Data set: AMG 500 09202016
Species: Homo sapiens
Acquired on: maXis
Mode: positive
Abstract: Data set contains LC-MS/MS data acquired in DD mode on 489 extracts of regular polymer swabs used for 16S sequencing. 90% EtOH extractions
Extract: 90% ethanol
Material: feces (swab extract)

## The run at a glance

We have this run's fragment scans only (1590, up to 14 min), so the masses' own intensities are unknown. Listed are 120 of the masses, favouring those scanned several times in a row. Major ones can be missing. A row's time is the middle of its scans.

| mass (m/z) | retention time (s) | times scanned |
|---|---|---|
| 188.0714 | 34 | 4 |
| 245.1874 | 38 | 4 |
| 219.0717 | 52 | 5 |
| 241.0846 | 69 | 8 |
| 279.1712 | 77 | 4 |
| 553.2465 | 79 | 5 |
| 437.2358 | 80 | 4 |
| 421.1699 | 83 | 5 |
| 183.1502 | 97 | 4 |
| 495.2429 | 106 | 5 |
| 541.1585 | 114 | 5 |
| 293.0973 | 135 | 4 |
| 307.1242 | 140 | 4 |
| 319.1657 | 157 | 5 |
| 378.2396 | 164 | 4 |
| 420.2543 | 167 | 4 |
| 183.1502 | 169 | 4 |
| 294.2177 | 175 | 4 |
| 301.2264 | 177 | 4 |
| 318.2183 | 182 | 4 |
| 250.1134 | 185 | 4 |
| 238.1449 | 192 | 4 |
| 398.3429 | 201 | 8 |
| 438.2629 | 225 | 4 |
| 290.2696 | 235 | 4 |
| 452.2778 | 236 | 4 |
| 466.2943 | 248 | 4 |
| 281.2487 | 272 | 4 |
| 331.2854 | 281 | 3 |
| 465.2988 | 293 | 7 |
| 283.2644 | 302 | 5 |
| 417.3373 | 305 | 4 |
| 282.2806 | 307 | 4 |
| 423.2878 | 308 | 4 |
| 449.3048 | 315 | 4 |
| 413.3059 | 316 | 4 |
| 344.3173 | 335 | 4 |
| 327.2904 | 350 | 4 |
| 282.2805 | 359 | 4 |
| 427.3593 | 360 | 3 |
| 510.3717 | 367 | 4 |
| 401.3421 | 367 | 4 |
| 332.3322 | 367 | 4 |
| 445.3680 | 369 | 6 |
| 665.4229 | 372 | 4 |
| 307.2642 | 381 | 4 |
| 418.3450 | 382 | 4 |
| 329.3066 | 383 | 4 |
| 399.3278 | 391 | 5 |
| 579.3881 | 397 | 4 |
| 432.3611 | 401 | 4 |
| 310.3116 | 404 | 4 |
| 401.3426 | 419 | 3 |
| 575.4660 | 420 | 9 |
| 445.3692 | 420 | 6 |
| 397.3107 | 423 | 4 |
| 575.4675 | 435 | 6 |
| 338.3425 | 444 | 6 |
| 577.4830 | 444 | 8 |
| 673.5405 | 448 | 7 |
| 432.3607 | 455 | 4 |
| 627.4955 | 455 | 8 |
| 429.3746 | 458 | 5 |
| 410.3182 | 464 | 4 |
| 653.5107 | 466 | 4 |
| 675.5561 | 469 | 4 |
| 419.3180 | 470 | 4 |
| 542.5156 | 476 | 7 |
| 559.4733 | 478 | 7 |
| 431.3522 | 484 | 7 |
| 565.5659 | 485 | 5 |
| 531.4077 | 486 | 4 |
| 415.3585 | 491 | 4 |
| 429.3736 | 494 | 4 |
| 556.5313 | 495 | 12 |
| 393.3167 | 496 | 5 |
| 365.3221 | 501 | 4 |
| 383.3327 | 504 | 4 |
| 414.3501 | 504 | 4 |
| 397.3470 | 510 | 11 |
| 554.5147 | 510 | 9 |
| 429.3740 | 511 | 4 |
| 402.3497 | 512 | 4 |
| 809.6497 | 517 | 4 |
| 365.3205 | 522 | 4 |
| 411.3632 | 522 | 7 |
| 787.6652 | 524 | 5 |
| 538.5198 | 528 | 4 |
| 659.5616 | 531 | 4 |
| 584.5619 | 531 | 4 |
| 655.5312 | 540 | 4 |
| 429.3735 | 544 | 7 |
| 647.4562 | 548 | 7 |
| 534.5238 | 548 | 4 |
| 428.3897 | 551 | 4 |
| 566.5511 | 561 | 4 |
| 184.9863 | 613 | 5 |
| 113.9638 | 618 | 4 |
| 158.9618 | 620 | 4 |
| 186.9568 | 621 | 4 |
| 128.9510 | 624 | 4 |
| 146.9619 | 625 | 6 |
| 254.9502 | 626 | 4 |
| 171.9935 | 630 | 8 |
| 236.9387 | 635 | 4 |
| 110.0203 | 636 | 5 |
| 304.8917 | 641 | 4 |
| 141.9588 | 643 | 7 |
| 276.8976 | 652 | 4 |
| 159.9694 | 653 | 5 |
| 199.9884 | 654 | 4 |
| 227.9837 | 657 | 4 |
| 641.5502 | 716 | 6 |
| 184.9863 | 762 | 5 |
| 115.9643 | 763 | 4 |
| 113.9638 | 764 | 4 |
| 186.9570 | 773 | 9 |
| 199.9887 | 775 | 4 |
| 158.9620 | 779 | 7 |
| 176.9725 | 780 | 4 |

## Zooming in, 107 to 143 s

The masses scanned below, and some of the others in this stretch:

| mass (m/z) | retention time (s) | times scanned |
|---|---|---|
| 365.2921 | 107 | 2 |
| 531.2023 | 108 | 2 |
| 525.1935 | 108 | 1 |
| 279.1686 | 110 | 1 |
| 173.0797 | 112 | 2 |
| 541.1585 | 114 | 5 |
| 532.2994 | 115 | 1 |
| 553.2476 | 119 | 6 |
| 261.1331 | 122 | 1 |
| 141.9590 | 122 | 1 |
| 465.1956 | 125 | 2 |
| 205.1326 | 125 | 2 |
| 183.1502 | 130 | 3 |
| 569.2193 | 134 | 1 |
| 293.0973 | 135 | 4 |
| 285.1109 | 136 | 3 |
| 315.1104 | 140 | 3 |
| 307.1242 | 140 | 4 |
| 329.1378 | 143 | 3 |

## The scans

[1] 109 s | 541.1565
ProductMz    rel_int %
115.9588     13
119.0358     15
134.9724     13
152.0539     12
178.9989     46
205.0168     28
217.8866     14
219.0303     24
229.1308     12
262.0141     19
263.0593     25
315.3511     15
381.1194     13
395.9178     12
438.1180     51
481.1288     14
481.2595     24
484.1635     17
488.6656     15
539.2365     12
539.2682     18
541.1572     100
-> Tentative composition C24H29O14+.

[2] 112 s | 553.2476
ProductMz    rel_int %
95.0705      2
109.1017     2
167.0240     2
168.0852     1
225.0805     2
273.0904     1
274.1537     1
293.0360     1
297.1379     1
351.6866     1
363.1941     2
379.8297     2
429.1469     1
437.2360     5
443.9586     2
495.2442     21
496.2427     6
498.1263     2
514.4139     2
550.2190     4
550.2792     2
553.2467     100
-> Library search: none. No formula scored well. By mass alone: 109.1017 C8H13+.

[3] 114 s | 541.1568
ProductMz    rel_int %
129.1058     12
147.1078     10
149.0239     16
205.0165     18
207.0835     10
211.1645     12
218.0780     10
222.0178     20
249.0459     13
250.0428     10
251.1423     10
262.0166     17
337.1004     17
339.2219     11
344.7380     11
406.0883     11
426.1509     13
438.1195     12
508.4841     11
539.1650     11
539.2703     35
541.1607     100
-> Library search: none. No formula scored well.

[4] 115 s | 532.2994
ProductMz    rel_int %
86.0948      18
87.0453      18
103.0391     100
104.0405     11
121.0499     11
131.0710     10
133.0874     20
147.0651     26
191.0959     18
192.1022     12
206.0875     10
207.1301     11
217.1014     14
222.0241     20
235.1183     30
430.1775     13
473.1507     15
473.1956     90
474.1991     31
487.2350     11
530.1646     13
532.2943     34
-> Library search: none. No formula scored well. By mass alone: 131.0710 C6H11O3+, 103.0391 C4H7O3+, 87.0453 C4H7O2+.

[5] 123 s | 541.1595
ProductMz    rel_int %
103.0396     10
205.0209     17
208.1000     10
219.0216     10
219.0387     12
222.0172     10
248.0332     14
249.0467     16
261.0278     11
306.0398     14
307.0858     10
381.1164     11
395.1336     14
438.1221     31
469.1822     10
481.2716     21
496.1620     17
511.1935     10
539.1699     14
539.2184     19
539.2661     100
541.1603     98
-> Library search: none. No formula scored well. By mass alone: 103.0396 C4H7O3+.

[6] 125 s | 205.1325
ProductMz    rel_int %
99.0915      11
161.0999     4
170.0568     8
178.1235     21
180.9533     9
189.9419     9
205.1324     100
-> Tentative composition C10H18N2NaO+. A better scan would help confirm this.

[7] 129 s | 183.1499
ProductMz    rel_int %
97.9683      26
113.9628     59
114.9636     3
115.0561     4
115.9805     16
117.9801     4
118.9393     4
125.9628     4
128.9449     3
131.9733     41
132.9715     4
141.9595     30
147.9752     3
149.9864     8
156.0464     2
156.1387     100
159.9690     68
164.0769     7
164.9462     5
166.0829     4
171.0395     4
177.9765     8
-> Likely formula C10H18N2O ([M+H]+, ion C10H19N2O+). Much of the strong signal is not assigned to this ion.

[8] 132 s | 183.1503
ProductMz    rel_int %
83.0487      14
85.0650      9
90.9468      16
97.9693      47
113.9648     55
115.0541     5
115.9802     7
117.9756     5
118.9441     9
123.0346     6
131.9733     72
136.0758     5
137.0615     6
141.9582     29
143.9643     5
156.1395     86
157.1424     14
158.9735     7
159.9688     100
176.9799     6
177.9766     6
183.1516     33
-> Likely formula C10H18N2O ([M+H]+, ion C10H19N2O+). Much of the strong signal is not assigned to this ion.

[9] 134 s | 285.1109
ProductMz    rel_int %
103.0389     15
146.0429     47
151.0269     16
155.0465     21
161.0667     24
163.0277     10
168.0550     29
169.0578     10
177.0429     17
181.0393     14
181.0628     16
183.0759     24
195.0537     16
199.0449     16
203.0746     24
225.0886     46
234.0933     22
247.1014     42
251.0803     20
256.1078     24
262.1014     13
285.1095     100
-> Tentative composition C15H18NaO4+. A better scan would help confirm this. Much of the strong signal is not assigned to this ion.

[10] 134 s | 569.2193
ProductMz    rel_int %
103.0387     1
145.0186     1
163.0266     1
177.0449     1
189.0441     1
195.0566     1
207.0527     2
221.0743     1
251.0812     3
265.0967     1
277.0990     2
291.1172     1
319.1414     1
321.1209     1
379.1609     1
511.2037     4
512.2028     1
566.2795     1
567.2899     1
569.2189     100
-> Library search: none. Ranked ion formulas (unconfirmed): C32H35ClN2NaO4+ 0.16. By mass alone: 103.0387 C4H7O3+.

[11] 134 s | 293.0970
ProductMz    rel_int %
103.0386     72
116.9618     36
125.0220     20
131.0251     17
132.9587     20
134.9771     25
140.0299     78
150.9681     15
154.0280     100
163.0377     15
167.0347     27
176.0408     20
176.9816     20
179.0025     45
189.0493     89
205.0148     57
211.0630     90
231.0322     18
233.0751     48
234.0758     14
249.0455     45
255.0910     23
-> Ion formula C14H17N2O3S+; adduct and structure open. A better scan would help confirm this. Confidence 0.96.
Peak formulas, by exact mass: m/z 249.0455 C12H11NO3S+• | m/z 233.0751 C12H13N2OS+ (loss of C2H4O2) | m/z 211.0630 C13H9NO2+• | m/z 189.0493 C10H9N2S+ | m/z 176.0408 C9H8N2S+• | m/z 140.0299 C7H8OS+• | m/z 103.0386 C4H7O3+

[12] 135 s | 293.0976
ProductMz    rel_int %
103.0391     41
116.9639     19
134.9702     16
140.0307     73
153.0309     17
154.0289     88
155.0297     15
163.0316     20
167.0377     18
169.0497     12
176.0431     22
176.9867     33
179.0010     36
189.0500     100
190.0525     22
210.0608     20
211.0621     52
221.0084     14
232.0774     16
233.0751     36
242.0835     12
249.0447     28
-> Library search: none. No formula scored well. Precursor loses C2H4O2 to 233.0751. By mass alone: 103.0391 C4H7O3+.

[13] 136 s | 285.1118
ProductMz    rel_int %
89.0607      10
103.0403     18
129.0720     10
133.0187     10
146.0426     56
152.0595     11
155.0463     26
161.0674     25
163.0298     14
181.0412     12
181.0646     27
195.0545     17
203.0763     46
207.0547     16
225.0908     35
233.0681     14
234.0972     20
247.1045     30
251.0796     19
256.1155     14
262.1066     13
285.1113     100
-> Tentative composition C15H18NaO4+. A better scan would help confirm this. Much of the strong signal is not assigned to this ion.

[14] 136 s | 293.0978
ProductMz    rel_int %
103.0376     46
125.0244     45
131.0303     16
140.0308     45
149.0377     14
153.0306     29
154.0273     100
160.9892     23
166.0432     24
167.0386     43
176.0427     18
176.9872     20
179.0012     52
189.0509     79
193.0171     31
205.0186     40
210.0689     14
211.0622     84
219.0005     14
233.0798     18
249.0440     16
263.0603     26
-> Ion formula C14H17N2O3S+; adduct and structure open. A better scan would help confirm this.

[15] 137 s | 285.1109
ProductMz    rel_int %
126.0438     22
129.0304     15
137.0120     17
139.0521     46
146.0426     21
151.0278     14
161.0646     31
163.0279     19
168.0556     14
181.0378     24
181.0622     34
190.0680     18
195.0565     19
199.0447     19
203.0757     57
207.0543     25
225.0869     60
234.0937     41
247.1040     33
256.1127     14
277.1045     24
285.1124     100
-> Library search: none. No formula scored well. Precursor loses C6H10O4 to 139.0521.

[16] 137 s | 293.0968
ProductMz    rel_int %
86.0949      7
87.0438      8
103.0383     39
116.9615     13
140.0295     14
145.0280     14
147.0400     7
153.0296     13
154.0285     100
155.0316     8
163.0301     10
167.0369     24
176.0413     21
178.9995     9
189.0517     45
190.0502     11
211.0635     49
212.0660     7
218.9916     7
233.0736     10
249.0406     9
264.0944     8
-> Tentatively Monastrol, CCOC(=O)C1=C(C)NC(=S)NC1c1cccc(O)c1 or a related isomer (C14H16N2O3S, [M+H]+). Confidence 0.53.
Peak formulas, by exact mass: m/z 233.0736 C12H13N2OS+ (loss of C2H4O2) | m/z 211.0635 C13H9NO2+• | m/z 190.0502 C10H8NO3+ | m/z 176.0413 C9H8N2S+• | m/z 153.0296 C6H5N2O3+ | m/z 145.0280 C9H5O2+ | m/z 140.0295 C7H8OS+• | m/z 103.0383 C4H7O3+ | m/z 87.0438 C4H7O2+

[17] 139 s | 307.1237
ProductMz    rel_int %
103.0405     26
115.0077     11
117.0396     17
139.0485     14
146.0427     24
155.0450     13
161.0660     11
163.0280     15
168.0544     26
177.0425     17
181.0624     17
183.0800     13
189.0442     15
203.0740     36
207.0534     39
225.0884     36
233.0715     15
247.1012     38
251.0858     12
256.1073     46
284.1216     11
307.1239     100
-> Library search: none. No formula scored well. Precursor loses C2H4O2 to 247.1012, C6H10O4 to 161.0660. By mass alone: 155.0450 C6H7N2O3+.

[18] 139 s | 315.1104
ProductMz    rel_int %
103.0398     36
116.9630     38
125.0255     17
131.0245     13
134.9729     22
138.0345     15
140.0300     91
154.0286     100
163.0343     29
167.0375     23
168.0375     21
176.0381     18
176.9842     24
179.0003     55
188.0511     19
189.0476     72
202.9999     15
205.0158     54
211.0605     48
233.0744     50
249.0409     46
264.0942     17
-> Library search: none. No formula scored well. By mass alone: 103.0398 C4H7O3+.

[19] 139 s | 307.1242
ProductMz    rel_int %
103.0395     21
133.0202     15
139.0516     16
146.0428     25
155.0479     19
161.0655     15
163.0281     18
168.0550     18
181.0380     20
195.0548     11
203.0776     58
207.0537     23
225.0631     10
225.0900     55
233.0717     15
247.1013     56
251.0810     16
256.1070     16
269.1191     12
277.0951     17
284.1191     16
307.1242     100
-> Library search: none. No formula scored well. Precursor loses C6H10O4 to 161.0655. By mass alone: 103.0395 C4H7O3+.

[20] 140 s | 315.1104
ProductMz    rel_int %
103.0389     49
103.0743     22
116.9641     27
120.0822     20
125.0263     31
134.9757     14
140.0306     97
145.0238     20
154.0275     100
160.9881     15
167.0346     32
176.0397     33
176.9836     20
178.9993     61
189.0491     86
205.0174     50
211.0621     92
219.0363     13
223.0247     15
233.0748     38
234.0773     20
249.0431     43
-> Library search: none. No formula scored well. By mass alone: 103.0389 C4H7O3+.

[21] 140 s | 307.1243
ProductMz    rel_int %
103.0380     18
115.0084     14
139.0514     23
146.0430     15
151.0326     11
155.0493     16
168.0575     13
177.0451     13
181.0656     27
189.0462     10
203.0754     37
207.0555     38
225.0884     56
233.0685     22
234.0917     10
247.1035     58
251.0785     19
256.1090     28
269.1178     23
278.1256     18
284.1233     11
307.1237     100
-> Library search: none. No formula scored well. Precursor loses C2H4O2 to 247.1035.

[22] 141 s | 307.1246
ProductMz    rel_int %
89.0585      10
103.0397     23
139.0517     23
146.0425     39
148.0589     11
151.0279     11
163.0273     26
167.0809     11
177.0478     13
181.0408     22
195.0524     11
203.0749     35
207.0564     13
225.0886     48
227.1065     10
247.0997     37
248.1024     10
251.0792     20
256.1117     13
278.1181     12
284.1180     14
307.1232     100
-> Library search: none. No formula scored well. By mass alone: 103.0397 C4H7O3+.

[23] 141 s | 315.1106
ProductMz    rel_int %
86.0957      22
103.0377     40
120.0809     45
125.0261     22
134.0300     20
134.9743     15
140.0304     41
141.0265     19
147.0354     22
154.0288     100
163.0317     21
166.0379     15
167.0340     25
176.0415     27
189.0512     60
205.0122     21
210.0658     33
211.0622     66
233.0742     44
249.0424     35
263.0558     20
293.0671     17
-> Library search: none. No formula scored well. By mass alone: 120.0809 C8H10N+, 86.0957 C5H12N+. Possible markers: 120.0809 (phenylalanine immonium), 86.0957 (leucine or isoleucine immonium).

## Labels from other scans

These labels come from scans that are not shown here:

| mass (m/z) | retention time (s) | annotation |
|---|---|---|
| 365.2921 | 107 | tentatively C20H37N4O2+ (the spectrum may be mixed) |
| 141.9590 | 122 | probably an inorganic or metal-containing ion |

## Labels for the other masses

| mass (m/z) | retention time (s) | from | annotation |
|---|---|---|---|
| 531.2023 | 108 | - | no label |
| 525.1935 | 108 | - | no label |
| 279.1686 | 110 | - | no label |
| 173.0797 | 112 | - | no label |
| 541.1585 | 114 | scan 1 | tentatively C24H29O14+ |
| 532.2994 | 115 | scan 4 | no label |
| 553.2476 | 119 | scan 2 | no label |
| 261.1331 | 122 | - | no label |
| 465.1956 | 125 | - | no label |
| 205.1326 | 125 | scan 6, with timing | probably [M+Na]+ of the molecule that gives 183.1502 (C10H18N2O) |
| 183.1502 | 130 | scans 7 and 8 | probably C10H18N2O [M+H]+ (the spectrum may be mixed) |
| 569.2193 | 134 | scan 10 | no label |
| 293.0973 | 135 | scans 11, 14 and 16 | tentatively Monastrol or an isomer, C14H16N2O3S [M+H]+ |
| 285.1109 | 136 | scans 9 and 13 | tentatively C15H18NaO4+ (the spectrum may be mixed) |
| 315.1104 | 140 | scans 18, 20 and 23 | no label |
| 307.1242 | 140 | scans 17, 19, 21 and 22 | no label |
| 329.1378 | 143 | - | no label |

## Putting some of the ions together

- At 130 s, 2 masses probably come from one molecule, C10H18N2O: 183.1502 [M+H]+ and 205.1326 [M+Na]+.